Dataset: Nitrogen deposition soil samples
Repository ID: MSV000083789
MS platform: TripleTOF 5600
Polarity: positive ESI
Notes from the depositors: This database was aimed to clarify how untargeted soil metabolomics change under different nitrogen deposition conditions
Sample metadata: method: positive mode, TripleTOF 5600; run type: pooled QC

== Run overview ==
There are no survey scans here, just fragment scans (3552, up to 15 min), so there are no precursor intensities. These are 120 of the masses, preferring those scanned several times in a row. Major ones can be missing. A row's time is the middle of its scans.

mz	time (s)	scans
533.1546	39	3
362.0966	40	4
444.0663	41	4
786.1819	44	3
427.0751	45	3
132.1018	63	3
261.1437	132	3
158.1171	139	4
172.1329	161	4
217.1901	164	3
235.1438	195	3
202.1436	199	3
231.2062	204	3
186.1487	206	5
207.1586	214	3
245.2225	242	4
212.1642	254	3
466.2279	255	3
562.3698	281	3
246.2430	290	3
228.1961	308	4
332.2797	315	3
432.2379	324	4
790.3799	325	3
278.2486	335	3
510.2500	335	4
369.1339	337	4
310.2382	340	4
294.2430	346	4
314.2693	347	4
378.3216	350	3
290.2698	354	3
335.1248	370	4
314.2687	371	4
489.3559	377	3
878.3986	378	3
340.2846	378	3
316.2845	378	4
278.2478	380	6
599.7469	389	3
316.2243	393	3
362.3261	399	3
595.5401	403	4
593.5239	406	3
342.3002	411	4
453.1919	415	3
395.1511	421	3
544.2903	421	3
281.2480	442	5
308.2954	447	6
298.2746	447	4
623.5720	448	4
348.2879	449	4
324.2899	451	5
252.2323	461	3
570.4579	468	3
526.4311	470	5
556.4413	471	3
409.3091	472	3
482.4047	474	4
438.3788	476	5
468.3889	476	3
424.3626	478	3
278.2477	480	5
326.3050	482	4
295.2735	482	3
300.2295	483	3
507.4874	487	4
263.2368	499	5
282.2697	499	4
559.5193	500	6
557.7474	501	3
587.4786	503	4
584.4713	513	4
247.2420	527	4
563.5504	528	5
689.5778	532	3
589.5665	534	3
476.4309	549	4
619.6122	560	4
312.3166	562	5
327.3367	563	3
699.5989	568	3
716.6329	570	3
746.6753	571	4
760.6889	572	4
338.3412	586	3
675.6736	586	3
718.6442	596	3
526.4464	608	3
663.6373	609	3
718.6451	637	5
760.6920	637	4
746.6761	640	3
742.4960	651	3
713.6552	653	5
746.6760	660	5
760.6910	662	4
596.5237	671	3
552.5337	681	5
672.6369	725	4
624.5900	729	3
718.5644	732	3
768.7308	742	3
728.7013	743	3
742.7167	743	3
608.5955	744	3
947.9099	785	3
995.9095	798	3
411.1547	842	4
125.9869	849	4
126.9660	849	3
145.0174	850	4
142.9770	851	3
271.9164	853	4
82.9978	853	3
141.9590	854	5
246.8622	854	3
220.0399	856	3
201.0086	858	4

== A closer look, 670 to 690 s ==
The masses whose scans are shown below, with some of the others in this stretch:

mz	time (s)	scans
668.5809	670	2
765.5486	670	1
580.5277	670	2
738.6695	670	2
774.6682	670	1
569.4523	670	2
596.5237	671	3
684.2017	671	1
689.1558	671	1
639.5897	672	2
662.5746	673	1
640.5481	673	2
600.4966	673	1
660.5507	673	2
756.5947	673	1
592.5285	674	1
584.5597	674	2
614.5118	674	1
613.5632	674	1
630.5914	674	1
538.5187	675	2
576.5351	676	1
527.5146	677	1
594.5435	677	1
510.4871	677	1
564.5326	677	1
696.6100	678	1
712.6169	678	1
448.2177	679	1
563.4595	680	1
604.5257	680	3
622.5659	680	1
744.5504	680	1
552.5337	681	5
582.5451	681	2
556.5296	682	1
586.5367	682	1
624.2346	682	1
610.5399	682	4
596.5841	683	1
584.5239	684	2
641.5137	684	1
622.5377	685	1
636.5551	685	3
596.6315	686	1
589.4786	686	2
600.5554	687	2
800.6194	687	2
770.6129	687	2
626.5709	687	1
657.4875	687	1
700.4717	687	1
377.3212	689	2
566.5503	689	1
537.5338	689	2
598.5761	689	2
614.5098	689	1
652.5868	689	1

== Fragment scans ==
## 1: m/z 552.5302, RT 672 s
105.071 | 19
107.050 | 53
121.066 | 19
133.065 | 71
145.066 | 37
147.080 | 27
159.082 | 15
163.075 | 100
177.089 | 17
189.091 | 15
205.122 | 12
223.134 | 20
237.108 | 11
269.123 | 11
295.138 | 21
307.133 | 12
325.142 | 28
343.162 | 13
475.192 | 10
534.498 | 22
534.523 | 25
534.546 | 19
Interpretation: Best ion formula, uncertain: C35H70NO3+. A better scan would help confirm this.

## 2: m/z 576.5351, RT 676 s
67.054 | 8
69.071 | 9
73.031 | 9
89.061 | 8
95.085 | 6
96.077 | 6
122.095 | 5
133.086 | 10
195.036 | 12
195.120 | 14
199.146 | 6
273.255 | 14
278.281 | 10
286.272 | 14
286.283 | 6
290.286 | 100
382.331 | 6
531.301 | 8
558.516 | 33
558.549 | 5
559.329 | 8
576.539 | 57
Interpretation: A weak lead: Cer 37:3;O2, C37H69NO3, [M+H]+.
Peaks: 67.054: C5H7+; 69.071: C5H9+; 95.085: C7H11+; 122.095: C8H12N+; 199.146: C15H19+; 286.272: C17H36NO2+; 290.286: C20H36N+; 382.331: C23H44NO3+; 576.539: C37H70NO3+ precursor

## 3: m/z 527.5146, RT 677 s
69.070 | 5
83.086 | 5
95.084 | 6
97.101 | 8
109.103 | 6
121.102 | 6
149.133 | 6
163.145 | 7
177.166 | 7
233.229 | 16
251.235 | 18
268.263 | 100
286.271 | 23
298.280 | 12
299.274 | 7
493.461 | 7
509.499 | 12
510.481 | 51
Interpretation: Best ion formula, uncertain: C32H67N2O3+. A better scan would help confirm this.
Peaks: 69.070: C5H9+; 83.086: C6H11+; 95.084: C7H11+; 97.101: C7H13+; 109.103: C8H13+; 121.102: C9H13+; 149.133: C11H17+; 163.145: C7H19N2O2+; 251.235: C17H31O+; 268.263: C17H34NO+

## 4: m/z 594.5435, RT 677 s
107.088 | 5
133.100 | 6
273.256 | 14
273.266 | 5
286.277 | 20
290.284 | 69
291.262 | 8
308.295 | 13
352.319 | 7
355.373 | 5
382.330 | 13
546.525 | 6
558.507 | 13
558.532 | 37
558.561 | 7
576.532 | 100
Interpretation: Likely the lipid Cer 37:2;O3 (C37H71NO4, [M+H]+).
Peaks: 133.100: C10H13+; 273.256: C20H33+; 286.277: C17H36NO2+; 290.284: C20H36N+; 308.295: C20H38NO+; 352.319: C22H42NO2+; 382.330: C23H44NO3+; 546.525: C36H68NO2+ (CH4O2 lost); 576.532: C37H70NO3+ (H2O lost)

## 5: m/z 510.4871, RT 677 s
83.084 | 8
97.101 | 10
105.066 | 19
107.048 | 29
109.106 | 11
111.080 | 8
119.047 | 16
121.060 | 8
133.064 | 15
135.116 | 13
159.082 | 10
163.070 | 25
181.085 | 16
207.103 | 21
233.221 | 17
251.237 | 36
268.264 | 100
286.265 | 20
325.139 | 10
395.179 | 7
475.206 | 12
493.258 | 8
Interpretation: Ion C32H64NO3+, likely [M+H]+ of C32H63NO3; structure open.
Peaks: 97.101: C7H13+; 107.048: C7H7O+; 111.080: C7H11O+; 133.064: C9H9O+; 135.116: C10H15+; 251.237: C17H31O+; 268.264: C17H34NO+

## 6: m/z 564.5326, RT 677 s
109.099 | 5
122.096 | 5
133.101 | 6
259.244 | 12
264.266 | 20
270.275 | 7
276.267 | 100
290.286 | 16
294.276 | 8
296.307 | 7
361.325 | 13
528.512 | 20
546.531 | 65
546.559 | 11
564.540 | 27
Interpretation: A weak lead: Cer 36:2;O2, C36H69NO3, [M+H]+.
Peaks: 122.096: C8H12N+; 133.101: C10H13+; 259.244: C19H31+; 264.266: C18H34N+; 276.267: C19H34N+; 290.286: C20H36N+; 528.512: C36H66NO+ (2 H2O lost); 564.540: C36H70NO3+ precursor

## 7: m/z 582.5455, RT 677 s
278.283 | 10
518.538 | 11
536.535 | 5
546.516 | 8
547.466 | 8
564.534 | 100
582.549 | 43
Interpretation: Best ion formula, uncertain: C36H72NO4+. This ion alone may not settle the call.
Peaks: 278.283: C19H36N+; 564.534: C36H70NO3+ (H2O lost); 582.549: C36H72NO4+ precursor

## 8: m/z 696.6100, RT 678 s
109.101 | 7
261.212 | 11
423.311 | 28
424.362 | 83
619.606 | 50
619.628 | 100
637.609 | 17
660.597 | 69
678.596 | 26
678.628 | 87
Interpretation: Neutral losses: H2O to 678.596. Small ions: 109.101 C8H13+. No formula scored well. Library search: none.

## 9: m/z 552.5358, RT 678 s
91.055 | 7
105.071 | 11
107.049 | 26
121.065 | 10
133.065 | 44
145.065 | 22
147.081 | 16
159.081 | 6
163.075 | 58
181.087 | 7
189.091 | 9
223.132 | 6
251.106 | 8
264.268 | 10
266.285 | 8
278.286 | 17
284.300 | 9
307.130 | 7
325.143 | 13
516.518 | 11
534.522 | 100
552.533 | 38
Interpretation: Ion C35H70NO3+, likely [M+H]+ of C35H69NO3; structure open.
Peaks: 91.055: C7H7+; 105.071: C8H9+; 107.049: C7H7O+; 121.065: C8H9O+; 133.065: C9H9O+; 147.081: C10H11O+; 264.268: C18H34N+; 266.285: C18H36N+; 278.286: C19H36N+; 516.518: C35H66NO+ (2 H2O lost); 534.522: C35H68NO2+ (H2O lost); 552.533: C35H70NO3+ precursor

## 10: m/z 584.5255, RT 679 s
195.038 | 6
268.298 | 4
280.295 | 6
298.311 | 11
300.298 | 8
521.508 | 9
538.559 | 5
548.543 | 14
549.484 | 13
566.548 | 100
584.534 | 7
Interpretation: Ion formula C35H70NO5+; adduct and structure open. A better scan would help confirm this. Much of the strong signal is not assigned to this ion.

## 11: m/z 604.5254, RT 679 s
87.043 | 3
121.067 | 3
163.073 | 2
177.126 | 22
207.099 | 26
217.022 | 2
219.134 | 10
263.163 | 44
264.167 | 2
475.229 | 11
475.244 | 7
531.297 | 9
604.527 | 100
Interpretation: Best ion formula, uncertain: C38H70NO4+.
Peaks: 87.043: C4H7O2+; 177.126: C12H17O+; 263.163: C16H23O3+; 604.527: C38H70NO4+ precursor

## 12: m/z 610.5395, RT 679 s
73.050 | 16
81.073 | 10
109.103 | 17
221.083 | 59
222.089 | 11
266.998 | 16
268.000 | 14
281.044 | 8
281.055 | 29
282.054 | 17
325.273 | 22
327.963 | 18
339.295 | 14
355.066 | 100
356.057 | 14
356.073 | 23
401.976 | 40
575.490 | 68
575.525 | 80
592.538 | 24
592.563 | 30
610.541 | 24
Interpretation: Ion formula C37H72NO5+; adduct and structure open. A better scan would help confirm this.

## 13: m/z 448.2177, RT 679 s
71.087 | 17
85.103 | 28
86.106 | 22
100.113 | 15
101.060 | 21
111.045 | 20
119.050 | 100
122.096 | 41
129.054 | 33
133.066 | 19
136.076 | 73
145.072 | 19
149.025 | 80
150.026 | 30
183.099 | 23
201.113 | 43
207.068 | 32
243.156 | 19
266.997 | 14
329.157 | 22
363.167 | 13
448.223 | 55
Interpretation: Small ions: 111.045 C6H7O2+, 100.113 C6H14N+. No formula scored well. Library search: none.

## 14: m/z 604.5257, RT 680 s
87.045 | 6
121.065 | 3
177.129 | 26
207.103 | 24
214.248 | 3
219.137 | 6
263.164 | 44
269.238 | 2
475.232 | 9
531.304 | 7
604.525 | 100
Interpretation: Ion formula C36H71NNaO4+; adduct and structure open. This ion alone may not settle the call.

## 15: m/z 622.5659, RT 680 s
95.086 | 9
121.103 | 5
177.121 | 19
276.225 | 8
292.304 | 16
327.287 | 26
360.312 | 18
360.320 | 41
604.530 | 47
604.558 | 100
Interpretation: Neutral losses: H2O to 604.558. Small ions: 95.086 C7H11+. No formula scored well. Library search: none.

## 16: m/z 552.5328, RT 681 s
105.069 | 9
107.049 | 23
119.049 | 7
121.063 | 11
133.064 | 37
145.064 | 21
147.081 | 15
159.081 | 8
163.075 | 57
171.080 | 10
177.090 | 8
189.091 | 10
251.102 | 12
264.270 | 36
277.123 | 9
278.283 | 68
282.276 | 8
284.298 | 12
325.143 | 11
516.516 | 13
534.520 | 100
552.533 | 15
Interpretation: Cer 35:1;O2, C35H69NO3, [M+H]+; ceramide by its class-specific fragments.
Peaks: 105.069: C8H9+; 107.049: C7H7O+; 119.049: C8H7O+; 133.064: C9H9O+; 147.081: C10H11O+; 264.270: C18H34N+; 278.283: C19H36N+; 516.516: C35H66NO+ (2 H2O lost); 534.520: C35H68NO2+ (H2O lost); 552.533: C35H70NO3+ precursor

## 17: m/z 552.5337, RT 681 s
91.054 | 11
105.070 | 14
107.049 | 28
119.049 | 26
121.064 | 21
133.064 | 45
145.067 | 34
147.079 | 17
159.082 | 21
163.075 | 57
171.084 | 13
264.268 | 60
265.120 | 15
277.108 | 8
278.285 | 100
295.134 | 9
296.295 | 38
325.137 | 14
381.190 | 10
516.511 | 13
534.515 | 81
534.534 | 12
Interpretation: Ion C35H70NO3+, likely [M+H]+ of C35H69NO3; structure open.
Peaks: 91.054: C7H7+; 105.070: C8H9+; 107.049: C7H7O+; 119.049: C8H7O+; 121.064: C8H9O+; 133.064: C9H9O+; 264.268: C18H34N+; 278.285: C19H36N+; 296.295: C19H38NO+; 516.511: C35H66NO+ (2 H2O lost)

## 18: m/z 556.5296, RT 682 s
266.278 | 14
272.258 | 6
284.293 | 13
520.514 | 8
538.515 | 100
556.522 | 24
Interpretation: Likely the lipid Cer 34:0;O3 (C34H69NO4, [M+H]+).
Peaks: 272.258: C16H34NO2+; 284.293: C18H38NO+; 520.514: C34H66NO2+ (2 H2O lost); 538.515: C34H68NO3+ (H2O lost)

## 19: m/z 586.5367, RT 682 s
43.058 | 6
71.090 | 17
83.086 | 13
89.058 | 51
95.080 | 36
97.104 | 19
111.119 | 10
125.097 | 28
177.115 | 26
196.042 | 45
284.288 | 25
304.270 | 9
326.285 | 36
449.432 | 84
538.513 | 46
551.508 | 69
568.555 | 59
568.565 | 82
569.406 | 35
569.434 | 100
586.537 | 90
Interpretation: Best ion formula, uncertain: C35H72NO5+. A better scan would help confirm this.

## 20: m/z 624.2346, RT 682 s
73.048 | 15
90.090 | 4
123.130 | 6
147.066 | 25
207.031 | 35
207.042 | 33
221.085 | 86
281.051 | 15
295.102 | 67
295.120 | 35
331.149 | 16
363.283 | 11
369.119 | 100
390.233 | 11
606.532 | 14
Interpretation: Reads as siloxane background ion.

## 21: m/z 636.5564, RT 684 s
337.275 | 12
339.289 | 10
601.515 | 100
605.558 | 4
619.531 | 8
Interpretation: Ion C39H74NO5+, likely [M+NH4]+ of C39H70O5; structure open. Likely class: Glycerolipids.
Peaks: 337.275: C21H37O3+; 339.289: C21H39O3+; 601.515: C39H69O4+ (H2O + NH3 lost); 619.531: C39H71O5+ (NH3 lost)

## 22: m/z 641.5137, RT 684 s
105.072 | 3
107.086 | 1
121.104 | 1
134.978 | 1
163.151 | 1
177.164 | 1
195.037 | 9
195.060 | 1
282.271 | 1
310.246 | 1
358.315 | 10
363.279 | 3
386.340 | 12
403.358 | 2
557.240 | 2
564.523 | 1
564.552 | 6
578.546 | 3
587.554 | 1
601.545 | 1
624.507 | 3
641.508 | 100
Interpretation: Elutes with scan 21, and together they fit one molecule, C39H70O5, as [M+NH4]+ there and [M+Na]+ here. The ion is then C39H70NaO5+.

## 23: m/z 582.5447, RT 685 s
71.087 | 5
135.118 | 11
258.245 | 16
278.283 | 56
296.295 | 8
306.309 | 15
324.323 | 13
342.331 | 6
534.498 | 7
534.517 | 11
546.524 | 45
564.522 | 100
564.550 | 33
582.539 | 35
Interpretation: Ion formula C36H72NO4+; adduct and structure open.

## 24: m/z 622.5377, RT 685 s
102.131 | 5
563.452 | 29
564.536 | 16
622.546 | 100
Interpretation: Ion formula C36H73NNaO5+; adduct and structure open. This ion alone may not settle the call.

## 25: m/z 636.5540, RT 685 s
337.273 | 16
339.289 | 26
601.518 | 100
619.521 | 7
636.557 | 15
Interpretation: Fragments are those of a diacylglycerol. Mass fits DG 18:1_18:2, C39H70O5, as [M+NH4]+.
Peaks: 337.273: C21H37O3+; 339.289: C21H39O3+; 601.518: C39H69O4+ (H2O + NH3 lost); 636.557: C39H74NO5+ precursor

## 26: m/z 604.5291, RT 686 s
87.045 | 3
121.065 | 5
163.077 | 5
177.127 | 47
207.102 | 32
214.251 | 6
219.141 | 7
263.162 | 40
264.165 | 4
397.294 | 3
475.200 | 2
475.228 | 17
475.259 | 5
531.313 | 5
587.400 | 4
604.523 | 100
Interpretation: Likely the lipid Cer 36:1;O3 (C36H71NO4, [M+Na]+). This ion alone may not settle the call.
Peaks: 87.045: C4H7O2+; 121.065: C8H9O+; 177.127: C12H17O+; 604.523: C36H71NNaO4+ precursor

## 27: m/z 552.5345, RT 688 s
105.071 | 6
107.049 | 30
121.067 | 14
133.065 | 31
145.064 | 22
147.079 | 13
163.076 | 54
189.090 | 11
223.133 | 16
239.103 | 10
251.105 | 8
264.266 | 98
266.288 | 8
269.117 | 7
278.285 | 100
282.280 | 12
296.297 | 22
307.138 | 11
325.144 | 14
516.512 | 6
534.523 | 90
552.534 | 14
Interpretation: Lipid: Cer 35:1;O2 (C35H69NO3, [M+H]+).
Peaks: 105.071: C8H9+; 107.049: C7H7O+; 133.065: C9H9O+; 264.266: C18H34N+; 278.285: C19H36N+; 282.280: C18H36NO+; 296.297: C19H38NO+; 516.512: C35H66NO+ (2 H2O lost); 534.523: C35H68NO2+ (H2O lost); 552.534: C35H70NO3+ precursor

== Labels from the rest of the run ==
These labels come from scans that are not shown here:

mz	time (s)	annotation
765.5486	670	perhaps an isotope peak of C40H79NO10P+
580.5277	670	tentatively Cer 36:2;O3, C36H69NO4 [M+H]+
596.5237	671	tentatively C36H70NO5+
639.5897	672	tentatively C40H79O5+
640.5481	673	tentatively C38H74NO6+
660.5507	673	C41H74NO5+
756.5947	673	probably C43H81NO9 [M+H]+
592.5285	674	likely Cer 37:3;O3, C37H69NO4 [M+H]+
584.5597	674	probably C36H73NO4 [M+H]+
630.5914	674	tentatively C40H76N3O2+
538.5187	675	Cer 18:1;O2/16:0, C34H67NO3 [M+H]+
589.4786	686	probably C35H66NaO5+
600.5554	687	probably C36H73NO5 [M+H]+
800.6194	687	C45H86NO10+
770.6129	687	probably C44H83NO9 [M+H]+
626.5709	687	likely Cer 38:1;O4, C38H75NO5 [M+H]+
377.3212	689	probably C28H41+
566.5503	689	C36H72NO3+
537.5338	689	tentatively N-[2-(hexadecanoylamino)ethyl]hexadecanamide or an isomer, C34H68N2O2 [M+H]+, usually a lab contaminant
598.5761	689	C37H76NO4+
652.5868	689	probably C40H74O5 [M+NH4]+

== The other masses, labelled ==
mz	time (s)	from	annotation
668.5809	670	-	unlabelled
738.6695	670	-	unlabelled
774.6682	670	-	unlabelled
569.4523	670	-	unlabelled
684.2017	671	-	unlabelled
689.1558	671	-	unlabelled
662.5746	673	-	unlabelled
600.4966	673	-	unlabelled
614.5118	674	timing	probably [M+Na]+ of the molecule that gives 592.5285 (likely Cer 37:3;O3)
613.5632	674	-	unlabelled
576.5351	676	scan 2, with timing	tentatively Cer 37:3;O2, C37H69NO3 [M+H]+, though it may just be [M+H-H2O]+ of the molecule that gives 594.5435 (likely Cer 37:2;O3)
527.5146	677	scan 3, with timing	probably [M+NH4]+ of the molecule that gives 510.4871 (C32H63NO3)
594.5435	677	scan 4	likely Cer 37:2;O3, C37H71NO4 [M+H]+
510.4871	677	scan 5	probably C32H63NO3 [M+H]+
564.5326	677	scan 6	tentatively Cer 36:2;O2, C36H69NO3 [M+H]+
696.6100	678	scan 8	unlabelled
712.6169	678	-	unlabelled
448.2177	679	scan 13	unlabelled
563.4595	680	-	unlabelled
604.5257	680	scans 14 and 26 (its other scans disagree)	likely Cer 36:1;O3, C36H71NO4 [M+Na]+
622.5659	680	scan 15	unlabelled
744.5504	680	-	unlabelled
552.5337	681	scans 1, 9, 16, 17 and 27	Cer 35:1;O2, C35H69NO3 [M+H]+
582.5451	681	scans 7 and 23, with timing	probably [M+H]+ of the molecule that gives 604.5257 (likely Cer 36:1;O3)
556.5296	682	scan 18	likely Cer 34:0;O3, C34H69NO4 [M+H]+
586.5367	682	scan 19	tentatively C35H72NO5+
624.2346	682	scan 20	probably a siloxane background ion
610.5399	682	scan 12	probably C37H72NO5+
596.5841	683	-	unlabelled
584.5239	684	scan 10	probably C35H70NO5+ (the spectrum may be mixed)
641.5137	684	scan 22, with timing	probably [M+Na]+ of the molecule that gives 636.5551 (DG 18:1_18:2)
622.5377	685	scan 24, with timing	probably [M+Na]+ of the molecule that gives 600.5554 (C36H73NO5)
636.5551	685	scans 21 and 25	DG 18:1_18:2, C39H70O5 [M+NH4]+
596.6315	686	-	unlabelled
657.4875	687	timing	probably [M+K]+ of the molecule that gives 636.5551 (DG 18:1_18:2)
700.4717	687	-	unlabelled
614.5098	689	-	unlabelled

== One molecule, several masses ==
- At 674 s, 2 masses probably come from one molecule, likely Cer 37:3;O3 (C37H69NO4): 592.5285 [M+H]+ and 614.5118 [M+Na]+.
- At 677 s, 2 masses probably come from one molecule, C32H63NO3: 510.4871 [M+H]+ and 527.5146 [M+NH4]+.
- At 680 s, 2 masses probably come from one molecule, likely Cer 36:1;O3 (C36H71NO4): 604.5257 [M+Na]+ and 582.5451 [M+H]+.
- At 685 s, 3 masses probably come from one molecule, DG 18:1_18:2 (C39H70O5): 636.5551 [M+NH4]+, 641.5137 [M+Na]+ and 657.4875 [M+K]+.
- At 687 s, 2 masses probably come from one molecule, C36H73NO5: 600.5554 [M+H]+ and 622.5377 [M+Na]+.